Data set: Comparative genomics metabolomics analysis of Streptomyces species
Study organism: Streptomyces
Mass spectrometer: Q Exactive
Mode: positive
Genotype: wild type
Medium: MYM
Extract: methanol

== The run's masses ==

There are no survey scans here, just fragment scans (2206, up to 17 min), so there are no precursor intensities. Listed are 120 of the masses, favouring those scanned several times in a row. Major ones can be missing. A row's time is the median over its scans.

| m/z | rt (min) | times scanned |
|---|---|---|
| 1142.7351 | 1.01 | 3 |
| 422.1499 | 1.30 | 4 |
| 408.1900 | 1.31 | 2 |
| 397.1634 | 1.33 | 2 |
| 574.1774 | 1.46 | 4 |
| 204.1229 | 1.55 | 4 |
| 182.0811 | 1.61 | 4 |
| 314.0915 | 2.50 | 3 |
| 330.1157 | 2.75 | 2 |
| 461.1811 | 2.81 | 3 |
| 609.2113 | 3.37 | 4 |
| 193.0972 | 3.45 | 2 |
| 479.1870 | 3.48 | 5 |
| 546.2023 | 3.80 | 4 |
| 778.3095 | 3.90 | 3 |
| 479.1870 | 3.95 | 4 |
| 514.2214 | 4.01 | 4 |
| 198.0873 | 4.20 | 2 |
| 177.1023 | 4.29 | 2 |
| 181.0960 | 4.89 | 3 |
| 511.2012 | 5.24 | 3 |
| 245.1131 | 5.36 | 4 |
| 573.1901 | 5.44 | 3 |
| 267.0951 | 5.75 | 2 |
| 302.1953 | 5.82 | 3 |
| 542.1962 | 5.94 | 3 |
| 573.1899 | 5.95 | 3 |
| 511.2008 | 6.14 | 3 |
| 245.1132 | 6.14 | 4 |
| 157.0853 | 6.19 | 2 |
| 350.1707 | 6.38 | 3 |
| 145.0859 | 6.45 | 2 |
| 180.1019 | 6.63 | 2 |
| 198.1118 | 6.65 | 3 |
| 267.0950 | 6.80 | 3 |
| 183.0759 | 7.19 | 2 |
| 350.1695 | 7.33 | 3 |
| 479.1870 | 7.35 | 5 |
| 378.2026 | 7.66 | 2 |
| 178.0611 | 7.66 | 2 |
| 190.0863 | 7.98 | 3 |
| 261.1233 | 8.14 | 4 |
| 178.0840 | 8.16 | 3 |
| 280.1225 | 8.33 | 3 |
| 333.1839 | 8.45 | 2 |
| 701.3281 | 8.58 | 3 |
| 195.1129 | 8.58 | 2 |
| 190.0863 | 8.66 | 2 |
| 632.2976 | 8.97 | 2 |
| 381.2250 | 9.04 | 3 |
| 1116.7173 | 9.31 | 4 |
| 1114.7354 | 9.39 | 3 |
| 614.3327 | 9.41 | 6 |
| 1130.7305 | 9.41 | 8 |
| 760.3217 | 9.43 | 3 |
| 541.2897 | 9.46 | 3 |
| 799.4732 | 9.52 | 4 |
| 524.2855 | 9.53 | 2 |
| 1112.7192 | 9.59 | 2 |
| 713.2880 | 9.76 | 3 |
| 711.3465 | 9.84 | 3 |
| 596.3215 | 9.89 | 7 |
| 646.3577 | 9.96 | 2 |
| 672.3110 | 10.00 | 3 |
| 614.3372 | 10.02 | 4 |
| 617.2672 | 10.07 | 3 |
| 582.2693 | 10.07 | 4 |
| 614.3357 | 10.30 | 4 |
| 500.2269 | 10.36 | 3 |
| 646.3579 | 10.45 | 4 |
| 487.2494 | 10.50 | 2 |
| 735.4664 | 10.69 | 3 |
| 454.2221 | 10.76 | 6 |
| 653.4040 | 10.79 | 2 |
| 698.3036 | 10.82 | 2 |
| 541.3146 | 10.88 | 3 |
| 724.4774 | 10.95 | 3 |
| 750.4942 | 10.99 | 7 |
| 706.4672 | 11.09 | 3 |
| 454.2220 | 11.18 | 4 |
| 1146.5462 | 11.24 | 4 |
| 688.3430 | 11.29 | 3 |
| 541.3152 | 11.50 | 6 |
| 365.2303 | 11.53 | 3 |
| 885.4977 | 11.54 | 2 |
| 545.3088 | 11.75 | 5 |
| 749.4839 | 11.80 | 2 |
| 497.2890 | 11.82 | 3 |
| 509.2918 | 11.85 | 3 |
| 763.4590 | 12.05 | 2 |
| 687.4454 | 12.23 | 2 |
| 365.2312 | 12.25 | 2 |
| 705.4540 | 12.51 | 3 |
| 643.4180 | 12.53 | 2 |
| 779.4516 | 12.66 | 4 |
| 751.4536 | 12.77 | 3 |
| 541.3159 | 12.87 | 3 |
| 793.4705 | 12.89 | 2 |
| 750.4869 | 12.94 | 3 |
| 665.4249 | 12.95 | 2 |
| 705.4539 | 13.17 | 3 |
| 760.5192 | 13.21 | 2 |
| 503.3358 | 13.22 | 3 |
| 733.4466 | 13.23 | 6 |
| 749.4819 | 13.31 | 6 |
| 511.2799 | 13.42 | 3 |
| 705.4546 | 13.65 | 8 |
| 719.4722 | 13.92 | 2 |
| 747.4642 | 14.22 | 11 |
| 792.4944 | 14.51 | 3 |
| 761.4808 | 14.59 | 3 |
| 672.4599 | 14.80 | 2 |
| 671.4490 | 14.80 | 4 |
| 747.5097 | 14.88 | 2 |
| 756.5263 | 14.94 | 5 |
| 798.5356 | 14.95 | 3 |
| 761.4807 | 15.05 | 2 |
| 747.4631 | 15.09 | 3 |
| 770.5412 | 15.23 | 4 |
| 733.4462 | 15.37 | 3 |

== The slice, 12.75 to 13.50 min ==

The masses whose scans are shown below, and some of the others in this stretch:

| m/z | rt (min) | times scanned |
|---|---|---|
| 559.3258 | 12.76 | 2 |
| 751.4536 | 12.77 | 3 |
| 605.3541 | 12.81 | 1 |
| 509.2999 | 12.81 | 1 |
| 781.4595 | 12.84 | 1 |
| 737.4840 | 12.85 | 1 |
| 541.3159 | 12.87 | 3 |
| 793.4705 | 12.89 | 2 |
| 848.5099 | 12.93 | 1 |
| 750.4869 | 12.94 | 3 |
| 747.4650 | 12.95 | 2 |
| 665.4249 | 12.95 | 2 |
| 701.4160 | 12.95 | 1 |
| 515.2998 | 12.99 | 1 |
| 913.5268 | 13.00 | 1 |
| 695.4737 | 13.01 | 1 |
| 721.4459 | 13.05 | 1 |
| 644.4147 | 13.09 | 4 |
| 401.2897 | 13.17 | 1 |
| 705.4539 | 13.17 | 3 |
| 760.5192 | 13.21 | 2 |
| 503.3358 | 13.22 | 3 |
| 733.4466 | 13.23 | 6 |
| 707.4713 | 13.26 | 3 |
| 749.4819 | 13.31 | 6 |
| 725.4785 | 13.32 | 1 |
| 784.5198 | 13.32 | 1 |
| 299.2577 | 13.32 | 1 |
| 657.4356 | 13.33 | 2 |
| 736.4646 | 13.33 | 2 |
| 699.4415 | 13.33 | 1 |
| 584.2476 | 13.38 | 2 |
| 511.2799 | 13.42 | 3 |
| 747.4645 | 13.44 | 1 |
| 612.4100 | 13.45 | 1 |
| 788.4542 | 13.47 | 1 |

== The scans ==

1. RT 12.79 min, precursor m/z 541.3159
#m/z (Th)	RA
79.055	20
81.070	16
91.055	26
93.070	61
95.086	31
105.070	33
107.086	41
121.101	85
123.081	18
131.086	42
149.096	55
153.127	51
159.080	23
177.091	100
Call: Ion formula probably C32H45O7+. (p = 0.86).
Peak assignments: 79.055 C6H7+; 81.070 C6H9+; 91.055 C7H7+; 93.070 C7H9+; 95.086 C7H11+; 105.070 C8H9+; 107.086 C8H11+; 121.101 C9H13+; 123.081 C8H11O+; 131.086 C10H11+; 149.096 C10H13O+; 153.127 C10H17O+; 159.080 C11H11O+; 177.091 C11H13O2+

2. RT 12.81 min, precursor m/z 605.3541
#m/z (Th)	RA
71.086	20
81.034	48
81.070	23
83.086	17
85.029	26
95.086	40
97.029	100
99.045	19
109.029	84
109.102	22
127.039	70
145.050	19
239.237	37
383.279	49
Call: Ion formula probably C30H53O12+. (p = 0.59).
Candidates for C30H52O12 [M+H]+, with the chance of each: CCCCCC=CCC=CCCCCCCCC(=O)OCC1OC(OC2OC(CO)C(O)C(O)C2O)C(O)C(O)C1O, p=14%; CCCCCC=CCC=CCCCCCCCC(=O)OCC1(OC2OC(CO)C(O)C(O)C2O)OC(CO)C(O)C1O, p=6%; CCCCCC=CCC=CCCCCCCCC(=O)OC1(C2(CO)OC(CO)C(O)C2O)OC(CO)C(O)C(O)C1O, p=5%; something else, p=75%
Peak assignments: 71.086 C5H11+; 81.034 C5H5O+; 81.070 C6H9+; 83.086 C6H11+; 85.029 C4H5O2+; 95.086 C7H11+; 97.029 C5H5O2+; 99.045 C5H7O2+; 109.029 C6H5O2+; 109.102 C8H13+; 127.039 C6H7O3+; 145.050 C6H9O4+; 239.237 C16H31O+; 383.279 C22H39O5+

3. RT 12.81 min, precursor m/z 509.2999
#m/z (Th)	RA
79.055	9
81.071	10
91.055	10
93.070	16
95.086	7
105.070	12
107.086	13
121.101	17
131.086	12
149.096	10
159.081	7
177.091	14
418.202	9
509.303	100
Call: Small ions: 149.096 C10H13O+, 131.086 C10H11+, 121.101 C9H13+, 107.086 C8H11+, 105.070 C8H9+, 95.086 C7H11+, 93.070 C7H9+, 91.055 C7H7+, 79.055 C6H7+. Candidate ion formulas, none certain: C30H41N2O5+ 0.08. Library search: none.

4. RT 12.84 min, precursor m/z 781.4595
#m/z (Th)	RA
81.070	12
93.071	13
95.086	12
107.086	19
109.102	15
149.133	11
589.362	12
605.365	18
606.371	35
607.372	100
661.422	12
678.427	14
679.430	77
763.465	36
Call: Small ions: 149.133 C11H17+, 109.102 C8H13+, 107.086 C8H11+, 95.086 C7H11+, 81.070 C6H9+. No formula scored well. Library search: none.

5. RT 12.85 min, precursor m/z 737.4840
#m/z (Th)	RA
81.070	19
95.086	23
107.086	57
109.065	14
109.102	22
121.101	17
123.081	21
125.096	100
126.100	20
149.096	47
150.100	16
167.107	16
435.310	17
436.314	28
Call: Small ions: 149.096 C10H13O+, 125.096 C8H13O+, 123.081 C8H11O+, 121.101 C9H13+, 109.102 C8H13+, 109.065 C7H9O+, 107.086 C8H11+, 95.086 C7H11+, 81.070 C6H9+. No formula scored well. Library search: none.

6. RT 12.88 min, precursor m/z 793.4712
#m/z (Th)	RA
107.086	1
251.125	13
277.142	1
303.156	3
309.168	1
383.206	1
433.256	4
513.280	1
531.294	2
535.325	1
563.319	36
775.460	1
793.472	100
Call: Ion C41H70NaO13+, likely [M+Na]+ of C41H70O13; structure open. (p = 0.97).
Peak assignments: 251.125 C12H20NaO4+; 433.256 C23H38NaO6+; 531.294 C28H44NaO8+; 563.319 C29H48NaO9+; 793.472 C41H70NaO13+ precursor

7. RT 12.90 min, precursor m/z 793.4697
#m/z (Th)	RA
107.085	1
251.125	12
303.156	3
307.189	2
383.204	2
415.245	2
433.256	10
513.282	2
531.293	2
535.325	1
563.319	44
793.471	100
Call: Ion C41H70NaO13+, likely [M+Na]+ of C41H70O13; structure open. (p = 0.97).
Peak assignments: 251.125 C12H20NaO4+; 303.156 C16H24NaO4+; 383.204 C18H32NaO7+; 433.256 C23H38NaO6+; 531.293 C28H44NaO8+; 563.319 C29H48NaO9+; 793.471 C41H70NaO13+ precursor

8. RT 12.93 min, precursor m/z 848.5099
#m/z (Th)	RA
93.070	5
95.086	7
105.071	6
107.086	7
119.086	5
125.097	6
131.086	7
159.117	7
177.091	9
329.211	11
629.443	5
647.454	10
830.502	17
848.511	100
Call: Neutral losses: H2O to 830.502. Small ions: 159.117 C12H15+, 131.086 C10H11+, 125.097 C8H13O+, 119.086 C9H11+, 107.086 C8H11+, 93.070 C7H9+. No formula scored well. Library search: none.

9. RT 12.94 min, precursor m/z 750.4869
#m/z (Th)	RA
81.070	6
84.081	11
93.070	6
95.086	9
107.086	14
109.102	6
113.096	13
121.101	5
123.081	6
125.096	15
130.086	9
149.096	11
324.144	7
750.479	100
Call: Small ions: 149.096 C10H13O+, 130.086 C6H12NO2+, 125.096 C8H13O+, 123.081 C8H11O+, 121.101 C9H13+, 113.096 C7H13O+, 109.102 C8H13+, 107.086 C8H11+, 95.086 C7H11+, 93.070 C7H9+, 84.081 C5H10N+, 81.070 C6H9+. No formula scored well. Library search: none.

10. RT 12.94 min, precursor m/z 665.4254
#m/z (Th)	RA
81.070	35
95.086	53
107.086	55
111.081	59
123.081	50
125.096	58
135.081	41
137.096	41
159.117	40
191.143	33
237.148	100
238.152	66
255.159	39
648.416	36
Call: Ion formula probably C37H61O10+. (p = 0.79).
Peak assignments: 81.070 C6H9+; 95.086 C7H11+; 107.086 C8H11+; 111.081 C7H11O+; 123.081 C8H11O+; 125.096 C8H13O+; 135.081 C9H11O+; 137.096 C9H13O+; 159.117 C12H15+; 191.143 C13H19O+; 237.148 C14H21O3+; 255.159 C14H23O4+

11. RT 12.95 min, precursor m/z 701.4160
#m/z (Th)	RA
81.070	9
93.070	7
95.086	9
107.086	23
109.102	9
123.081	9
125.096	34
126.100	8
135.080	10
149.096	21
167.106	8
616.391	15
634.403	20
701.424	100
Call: Small ions: 149.096 C10H13O+, 135.080 C9H11O+, 125.096 C8H13O+, 123.081 C8H11O+, 109.102 C8H13+, 107.086 C8H11+, 95.086 C7H11+, 93.070 C7H9+, 81.070 C6H9+. No formula scored well. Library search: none.

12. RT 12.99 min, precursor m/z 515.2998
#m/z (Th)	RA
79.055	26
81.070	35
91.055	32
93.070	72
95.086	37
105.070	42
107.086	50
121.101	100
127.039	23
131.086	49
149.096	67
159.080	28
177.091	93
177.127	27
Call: Ion formula C30H43O7+; adduct and structure open. (p = 1.00).
Peak assignments: 79.055 C6H7+; 81.070 C6H9+; 91.055 C7H7+; 93.070 C7H9+; 95.086 C7H11+; 105.070 C8H9+; 107.086 C8H11+; 121.101 C9H13+; 127.039 C6H7O3+; 131.086 C10H11+; 149.096 C10H13O+; 159.080 C11H11O+; 177.091 C11H13O2+; 177.127 C12H17O+

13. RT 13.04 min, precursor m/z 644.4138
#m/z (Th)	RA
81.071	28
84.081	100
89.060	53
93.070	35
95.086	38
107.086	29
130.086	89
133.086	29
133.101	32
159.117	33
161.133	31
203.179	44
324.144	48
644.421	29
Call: Ion formula C37H58NO8+; adduct and structure open. (p = 0.98).
Peak assignments: 81.071 C6H9+; 84.081 C5H10N+; 93.070 C7H9+; 95.086 C7H11+; 107.086 C8H11+; 130.086 C6H12NO2+; 133.101 C10H13+; 159.117 C12H15+; 161.133 C12H17+; 203.179 C15H23+; 324.144 C16H22NO6+; 644.421 C37H58NO8+ precursor

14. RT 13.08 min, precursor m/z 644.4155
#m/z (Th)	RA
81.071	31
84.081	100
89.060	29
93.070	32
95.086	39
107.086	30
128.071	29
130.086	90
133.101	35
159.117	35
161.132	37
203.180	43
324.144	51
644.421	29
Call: Ion formula C37H58NO8+; adduct and structure open. (p = 0.98).
Peak assignments: 81.071 C6H9+; 84.081 C5H10N+; 93.070 C7H9+; 95.086 C7H11+; 107.086 C8H11+; 128.071 C6H10NO2+; 130.086 C6H12NO2+; 133.101 C10H13+; 159.117 C12H15+; 161.132 C12H17+; 203.180 C15H23+; 324.144 C16H22NO6+; 644.421 C37H58NO8+ precursor

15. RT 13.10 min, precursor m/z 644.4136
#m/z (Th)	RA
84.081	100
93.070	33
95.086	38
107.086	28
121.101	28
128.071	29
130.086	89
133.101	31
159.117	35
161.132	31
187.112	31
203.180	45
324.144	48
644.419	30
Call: Ion formula C37H58NO8+; adduct and structure open. (p = 0.98).
Peak assignments: 84.081 C5H10N+; 93.070 C7H9+; 95.086 C7H11+; 107.086 C8H11+; 121.101 C9H13+; 128.071 C6H10NO2+; 130.086 C6H12NO2+; 133.101 C10H13+; 159.117 C12H15+; 161.132 C12H17+; 187.112 C13H15O+; 203.180 C15H23+; 324.144 C16H22NO6+; 644.419 C37H58NO8+ precursor

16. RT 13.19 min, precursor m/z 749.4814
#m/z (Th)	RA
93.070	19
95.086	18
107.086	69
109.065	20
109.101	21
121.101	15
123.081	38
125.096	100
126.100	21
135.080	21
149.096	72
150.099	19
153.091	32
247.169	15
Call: Ion formula C42H69O11+; adduct and structure open. (p = 0.96).
Peak assignments: 93.070 C7H9+; 95.086 C7H11+; 107.086 C8H11+; 109.065 C7H9O+; 109.101 C8H13+; 121.101 C9H13+; 123.081 C8H11O+; 125.096 C8H13O+; 135.080 C9H11O+; 149.096 C10H13O+; 153.091 C9H13O2+; 247.169 C16H23O2+

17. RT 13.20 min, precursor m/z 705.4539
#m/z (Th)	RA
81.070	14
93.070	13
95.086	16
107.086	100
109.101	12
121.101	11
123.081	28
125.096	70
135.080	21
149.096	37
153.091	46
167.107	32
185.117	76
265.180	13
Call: Ion formula probably C40H65O10+. (p = 0.61).
Peak assignments: 81.070 C6H9+; 93.070 C7H9+; 95.086 C7H11+; 107.086 C8H11+; 109.101 C8H13+; 121.101 C9H13+; 123.081 C8H11O+; 125.096 C8H13O+; 135.080 C9H11O+; 149.096 C10H13O+; 153.091 C9H13O2+; 167.107 C10H15O2+; 185.117 C10H17O3+; 265.180 C16H25O3+

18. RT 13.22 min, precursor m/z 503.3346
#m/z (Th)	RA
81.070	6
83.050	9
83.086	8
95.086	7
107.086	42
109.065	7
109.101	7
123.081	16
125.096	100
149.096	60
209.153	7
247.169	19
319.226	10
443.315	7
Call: Small ions: 149.096 C10H13O+, 125.096 C8H13O+, 123.081 C8H11O+, 109.101 C8H13+, 109.065 C7H9O+, 107.086 C8H11+, 95.086 C7H11+, 83.086 C6H11+, 83.050 C5H7O+, 81.070 C6H9+. Candidate ion formulas, none certain: C28H48NaO6+ 0.14. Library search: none.

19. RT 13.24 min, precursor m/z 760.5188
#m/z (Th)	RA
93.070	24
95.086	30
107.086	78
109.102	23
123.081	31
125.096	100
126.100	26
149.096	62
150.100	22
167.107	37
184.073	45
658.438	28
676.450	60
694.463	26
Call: Small ions: 149.096 C10H13O+, 125.096 C8H13O+, 123.081 C8H11O+, 109.102 C8H13+, 107.086 C8H11+, 95.086 C7H11+, 93.070 C7H9+. No formula scored well. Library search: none.

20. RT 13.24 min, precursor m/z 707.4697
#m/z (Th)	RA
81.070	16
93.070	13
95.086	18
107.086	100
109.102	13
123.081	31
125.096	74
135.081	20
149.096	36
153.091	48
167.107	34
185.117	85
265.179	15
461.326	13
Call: Ion C40H67O10+, likely [M+H]+ of C40H66O10; structure open. (p = 0.74).
Candidates, with the chance of each: Nigericin, COC1CC(CC2CCC(C)C(C(C)C(=O)O)O2)OC2(OC(C)(C3CCC(C)(C4OC(C5OC(O)(CO)C(C)CC5C)CC4C)O3)CC2C)C1C as [M+H-H2O]+, p=16%; COC1CC(CC2CCC(C)C(C(C)C(=O)O)O2)OC2(OC(C)(C3CCC(C)(C4OC(C5OC(C=O)C(C)CC5C)CC4C)O3)CC2C)C1C as [M+H]+, p=5%; COC(=O)C(C)C1OC(CC2CC(O)C(C)C3(O2)OC(C)(C2CCC(C)(C4OC(C5OC(C=O)C(C)CC5C)CC4C)O2)CC3C)CCC1C as [M+H]+ (in silico), p=4%; something else, p=75%
Peak assignments: 81.070 C6H9+; 93.070 C7H9+; 95.086 C7H11+; 107.086 C8H11+; 109.102 C8H13+; 123.081 C8H11O+; 125.096 C8H13O+; 135.081 C9H11O+; 149.096 C10H13O+; 153.091 C9H13O2+; 167.107 C10H15O2+; 185.117 C10H17O3+; 265.179 C16H25O3+; 461.326 C28H45O5+

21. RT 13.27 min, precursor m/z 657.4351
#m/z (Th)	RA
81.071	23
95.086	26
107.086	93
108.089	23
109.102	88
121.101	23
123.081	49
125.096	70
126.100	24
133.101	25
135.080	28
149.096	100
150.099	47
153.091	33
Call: [M+H]+ of C39H60O8; a weak lead is C=CC=CCCC1OC2CCC3(C)OC4C(O)CC5(C)OC(CCC=C(C)C(C)=CC=O)C(C)CC5OC4CC3OC2CCC1(C)O or something close to it. (p = 0.51).
Candidates for C39H60O8 [M+H]+, with the chance of each: C=CC=CCCC1OC2CCC3(C)OC4C(O)CC5(C)OC(CCC=C(C)C(C)=CC=O)C(C)CC5OC4CC3OC2CCC1(C)O, p=17%; C=CC=CCCC1CC(C)(O)CC2OC3CC4OC5CC(C)C(CCC=C(C)C(C)=CC=O)OC5(C)CC(O)C4OC3(C)CCC2O1, p=10%; something else, p=73%
Peak assignments: 81.071 C6H9+; 95.086 C7H11+; 107.086 C8H11+; 109.102 C8H13+; 121.101 C9H13+; 123.081 C8H11O+; 125.096 C8H13O+; 133.101 C10H13+; 135.080 C9H11O+; 149.096 C10H13O+; 153.091 C9H13O2+

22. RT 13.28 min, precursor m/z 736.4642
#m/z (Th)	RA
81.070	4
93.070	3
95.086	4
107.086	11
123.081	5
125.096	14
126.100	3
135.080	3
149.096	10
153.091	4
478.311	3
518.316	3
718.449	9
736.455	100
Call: Small ions: 149.096 C10H13O+, 135.080 C9H11O+, 125.096 C8H13O+, 123.081 C8H11O+, 107.086 C8H11+, 95.086 C7H11+, 93.070 C7H9+, 81.070 C6H9+. No formula scored well. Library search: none.

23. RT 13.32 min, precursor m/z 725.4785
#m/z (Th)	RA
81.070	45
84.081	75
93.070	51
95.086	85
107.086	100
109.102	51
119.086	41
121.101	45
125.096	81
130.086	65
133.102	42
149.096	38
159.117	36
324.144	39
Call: Small ions: 159.117 C12H15+, 149.096 C10H13O+, 133.102 C10H13+, 130.086 C6H12NO2+, 125.096 C8H13O+, 121.101 C9H13+, 119.086 C9H11+, 109.102 C8H13+, 107.086 C8H11+, 95.086 C7H11+, 93.070 C7H9+, 84.081 C5H10N+, 81.070 C6H9+. Candidate ion formulas, none certain: C35H69N2O13+ 0.14. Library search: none.

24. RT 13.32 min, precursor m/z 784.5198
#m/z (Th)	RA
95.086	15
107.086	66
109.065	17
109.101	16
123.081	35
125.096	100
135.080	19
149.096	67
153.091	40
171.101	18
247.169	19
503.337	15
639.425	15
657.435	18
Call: [M+NH4]+ of C42H70O12; a weak lead is COC1CC(CC2CCC(C)C(C(C)C(=O)O)O2)OC2(OC(C)(C3CCC(C)(C4OC(C5OC(O)(COC(C)=O)C(C)CC5C)CC4C)O3)CC2C)C1C or something close to it. (p = 0.52).
Candidates for C42H70O12 [M+NH4]+, with the chance of each: COC1CC(CC2CCC(C)C(C(C)C(=O)O)O2)OC2(OC(C)(C3CCC(C)(C4OC(C5OC(O)(COC(C)=O)C(C)CC5C)CC4C)O3)CC2C)C1C, p=39%; something else, p=61%
Peak assignments: 95.086 C7H11+; 107.086 C8H11+; 109.065 C7H9O+; 109.101 C8H13+; 123.081 C8H11O+; 125.096 C8H13O+; 135.080 C9H11O+; 149.096 C10H13O+; 153.091 C9H13O2+; 171.101 C9H15O3+; 247.169 C16H23O2+; 503.337 C30H47O6+; 639.425 C39H59O7+; 657.435 C39H61O8+

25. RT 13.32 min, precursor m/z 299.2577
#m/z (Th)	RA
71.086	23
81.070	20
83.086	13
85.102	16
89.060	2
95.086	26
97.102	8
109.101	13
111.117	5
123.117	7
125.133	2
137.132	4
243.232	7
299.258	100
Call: A weak lead: MG 15:0, C18H36O4, [M+H-H2O]+. (p = 0.56).
Peak assignments: 71.086 C5H11+; 81.070 C6H9+; 83.086 C6H11+; 85.102 C6H13+; 95.086 C7H11+; 97.102 C7H13+; 109.101 C8H13+ (C10H22O3 lost); 111.117 C8H15+ (C10H20O3 lost); 123.117 C9H15+ (C9H20O3 lost); 125.133 C9H17+ (C9H18O3 lost); 137.132 C10H17+ (C8H18O3 lost); 243.232 C15H31O2+ (C3H4O lost); 299.258 C18H35O3+ precursor

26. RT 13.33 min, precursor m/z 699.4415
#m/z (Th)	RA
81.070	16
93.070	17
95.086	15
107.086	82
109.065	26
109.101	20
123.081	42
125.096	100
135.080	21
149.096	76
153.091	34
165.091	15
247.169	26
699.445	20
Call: Small ions: 149.096 C10H13O+, 135.080 C9H11O+, 125.096 C8H13O+, 123.081 C8H11O+, 109.101 C8H13+, 109.065 C7H9O+, 107.086 C8H11+, 95.086 C7H11+, 93.070 C7H9+, 81.070 C6H9+. Candidate ion formulas, none certain: C36H63N2O11+ 0.24. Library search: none.

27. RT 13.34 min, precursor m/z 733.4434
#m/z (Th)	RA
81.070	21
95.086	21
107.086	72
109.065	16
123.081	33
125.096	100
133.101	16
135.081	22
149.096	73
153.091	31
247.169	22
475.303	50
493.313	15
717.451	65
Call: Small ions: 149.096 C10H13O+, 135.081 C9H11O+, 133.101 C10H13+, 125.096 C8H13O+, 123.081 C8H11O+, 109.065 C7H9O+, 107.086 C8H11+, 95.086 C7H11+, 81.070 C6H9+. No formula scored well. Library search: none.

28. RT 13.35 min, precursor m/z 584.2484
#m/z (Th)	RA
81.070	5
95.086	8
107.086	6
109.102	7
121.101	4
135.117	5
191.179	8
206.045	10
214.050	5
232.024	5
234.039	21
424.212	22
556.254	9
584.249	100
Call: Neutral losses: CO to 556.254. Candidate ion formulas, none certain: C31H38NO10+ 0.78. If C31H38NO10+: peaks explained: 556.254 C30H38NO9+, 424.212 C25H30NO5+, 234.039 C11H8NO5+, 232.024 C11H6NO5+, 214.050 C12H8NO3+, 206.045 C10H8NO4+, 191.179 C14H23+, 135.117 C10H15+, 121.101 C9H13+, 109.102 C8H13+, 107.086 C8H11+, 95.086 C7H11+, 81.070 C6H9+. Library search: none.

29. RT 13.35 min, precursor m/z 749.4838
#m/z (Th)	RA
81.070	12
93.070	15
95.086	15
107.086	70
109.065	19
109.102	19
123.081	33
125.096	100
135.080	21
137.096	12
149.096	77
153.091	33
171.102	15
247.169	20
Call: Comes out with scan 24, and together they fit one molecule, C42H70O12, as [M+NH4]+ there and [M+H-H2O]+ here. That would make the ion C42H69O11+.
Peak assignments: 81.070 C6H9+; 93.070 C7H9+; 95.086 C7H11+; 107.086 C8H11+; 109.065 C7H9O+; 109.102 C8H13+; 123.081 C8H11O+; 125.096 C8H13O+; 135.080 C9H11O+; 137.096 C9H13O+; 149.096 C10H13O+; 153.091 C9H13O2+; 171.102 C9H15O3+; 247.169 C16H23O2+

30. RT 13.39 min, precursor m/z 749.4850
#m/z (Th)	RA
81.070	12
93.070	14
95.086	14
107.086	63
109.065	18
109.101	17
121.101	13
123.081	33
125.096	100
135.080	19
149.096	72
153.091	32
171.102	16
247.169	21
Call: Elutes with scan 24, and the two masses fit one molecule, C42H70O12, as [M+NH4]+ there and [M+H-H2O]+ here. That would make the ion C42H69O11+.
Peak assignments: 81.070 C6H9+; 93.070 C7H9+; 95.086 C7H11+; 107.086 C8H11+; 109.065 C7H9O+; 109.101 C8H13+; 121.101 C9H13+; 123.081 C8H11O+; 125.096 C8H13O+; 135.080 C9H11O+; 149.096 C10H13O+; 153.091 C9H13O2+; 171.102 C9H15O3+; 247.169 C16H23O2+

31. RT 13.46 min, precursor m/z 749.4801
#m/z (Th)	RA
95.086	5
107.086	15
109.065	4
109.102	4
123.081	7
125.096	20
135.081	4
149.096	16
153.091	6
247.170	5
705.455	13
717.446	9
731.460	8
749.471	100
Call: Comes out with scan 24, and together they fit one molecule, C42H70O12, as [M+NH4]+ there and [M+H-H2O]+ here. Going by this scan only: Small ions: 149.096 C10H13O+, 135.081 C9H11O+, 125.096 C8H13O+, 123.081 C8H11O+, 109.102 C8H13+, 109.065 C7H9O+, 107.086 C8H11+, 95.086 C7H11+. Candidate ion formulas, none certain: C37H69N2O13+ 0.09. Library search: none.

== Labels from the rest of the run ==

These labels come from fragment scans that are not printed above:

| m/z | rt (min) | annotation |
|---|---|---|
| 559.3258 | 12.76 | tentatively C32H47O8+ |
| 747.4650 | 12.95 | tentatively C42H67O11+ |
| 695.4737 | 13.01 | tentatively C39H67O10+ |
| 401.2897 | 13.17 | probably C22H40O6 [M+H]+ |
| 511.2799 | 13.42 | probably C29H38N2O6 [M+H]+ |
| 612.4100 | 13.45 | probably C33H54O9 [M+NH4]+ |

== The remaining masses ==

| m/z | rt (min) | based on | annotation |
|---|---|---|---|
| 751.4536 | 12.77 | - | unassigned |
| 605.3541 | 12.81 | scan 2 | tentatively C30H53O12+ |
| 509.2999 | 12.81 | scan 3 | unassigned |
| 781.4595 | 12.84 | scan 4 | unassigned |
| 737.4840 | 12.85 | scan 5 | unassigned |
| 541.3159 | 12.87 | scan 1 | tentatively C32H45O7+ |
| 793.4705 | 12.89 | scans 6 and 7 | probably C41H70O13 [M+Na]+ |
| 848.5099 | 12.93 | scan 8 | unassigned |
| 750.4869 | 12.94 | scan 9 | unassigned |
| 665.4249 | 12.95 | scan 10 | tentatively C37H61O10+ |
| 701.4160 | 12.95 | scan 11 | unassigned |
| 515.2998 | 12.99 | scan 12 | C30H43O7+ |
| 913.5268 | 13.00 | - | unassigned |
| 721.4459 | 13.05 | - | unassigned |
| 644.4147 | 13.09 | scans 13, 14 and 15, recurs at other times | C37H58NO8+ (perhaps background, or a peak's tail) |
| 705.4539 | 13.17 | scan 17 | tentatively C40H65O10+ |
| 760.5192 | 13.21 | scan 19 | unassigned |
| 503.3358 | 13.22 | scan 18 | unassigned |
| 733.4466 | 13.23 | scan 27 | unassigned |
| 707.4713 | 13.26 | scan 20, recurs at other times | probably C40H66O10 [M+H]+ (perhaps background, or a peak's tail) |
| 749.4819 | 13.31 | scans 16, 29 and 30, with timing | probably [M+H-H2O]+ of the molecule that gives 784.5198 (C42H70O12) |
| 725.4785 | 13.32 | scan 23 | unassigned |
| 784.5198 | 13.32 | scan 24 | tentatively COC1CC(CC2CCC(C)C(C(C)C(=O)O)O2)OC2(OC(C)(C3CCC(C)(C4OC(C5OC(O)(COC(C)=O)C(C)CC5C)CC4C)O3)CC2C)C1C or an isomer, C42H70O12 [M+NH4]+ |
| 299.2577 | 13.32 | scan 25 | tentatively MG 15:0, C18H36O4 [M+H-H2O]+ |
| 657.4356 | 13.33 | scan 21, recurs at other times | tentatively C=CC=CCCC1OC2CCC3(C)OC4C(O)CC5(C)OC(CCC=C(C)C(C)=CC=O)C(C)CC5OC4CC3OC2CCC1(C)O or an isomer, C39H60O8 [M+H]+ (perhaps background, or a peak's tail) |
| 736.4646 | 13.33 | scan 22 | unassigned |
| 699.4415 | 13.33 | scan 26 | unassigned |
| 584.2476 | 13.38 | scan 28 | unassigned |
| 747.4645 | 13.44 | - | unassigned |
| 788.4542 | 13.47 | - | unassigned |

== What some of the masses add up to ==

- At 13.32 min, 2 masses probably come from one molecule, tentatively COC1CC(CC2CCC(C)C(C(C)C(=O)O)O2)OC2(OC(C)(C3CCC(C)(C4OC(C5OC(O)(COC(C)=O)C(C)CC5C)CC4C)O3)CC2C)C1C or an isomer (C42H70O12): 784.5198 [M+NH4]+ and 749.4819 [M+H-H2O]+.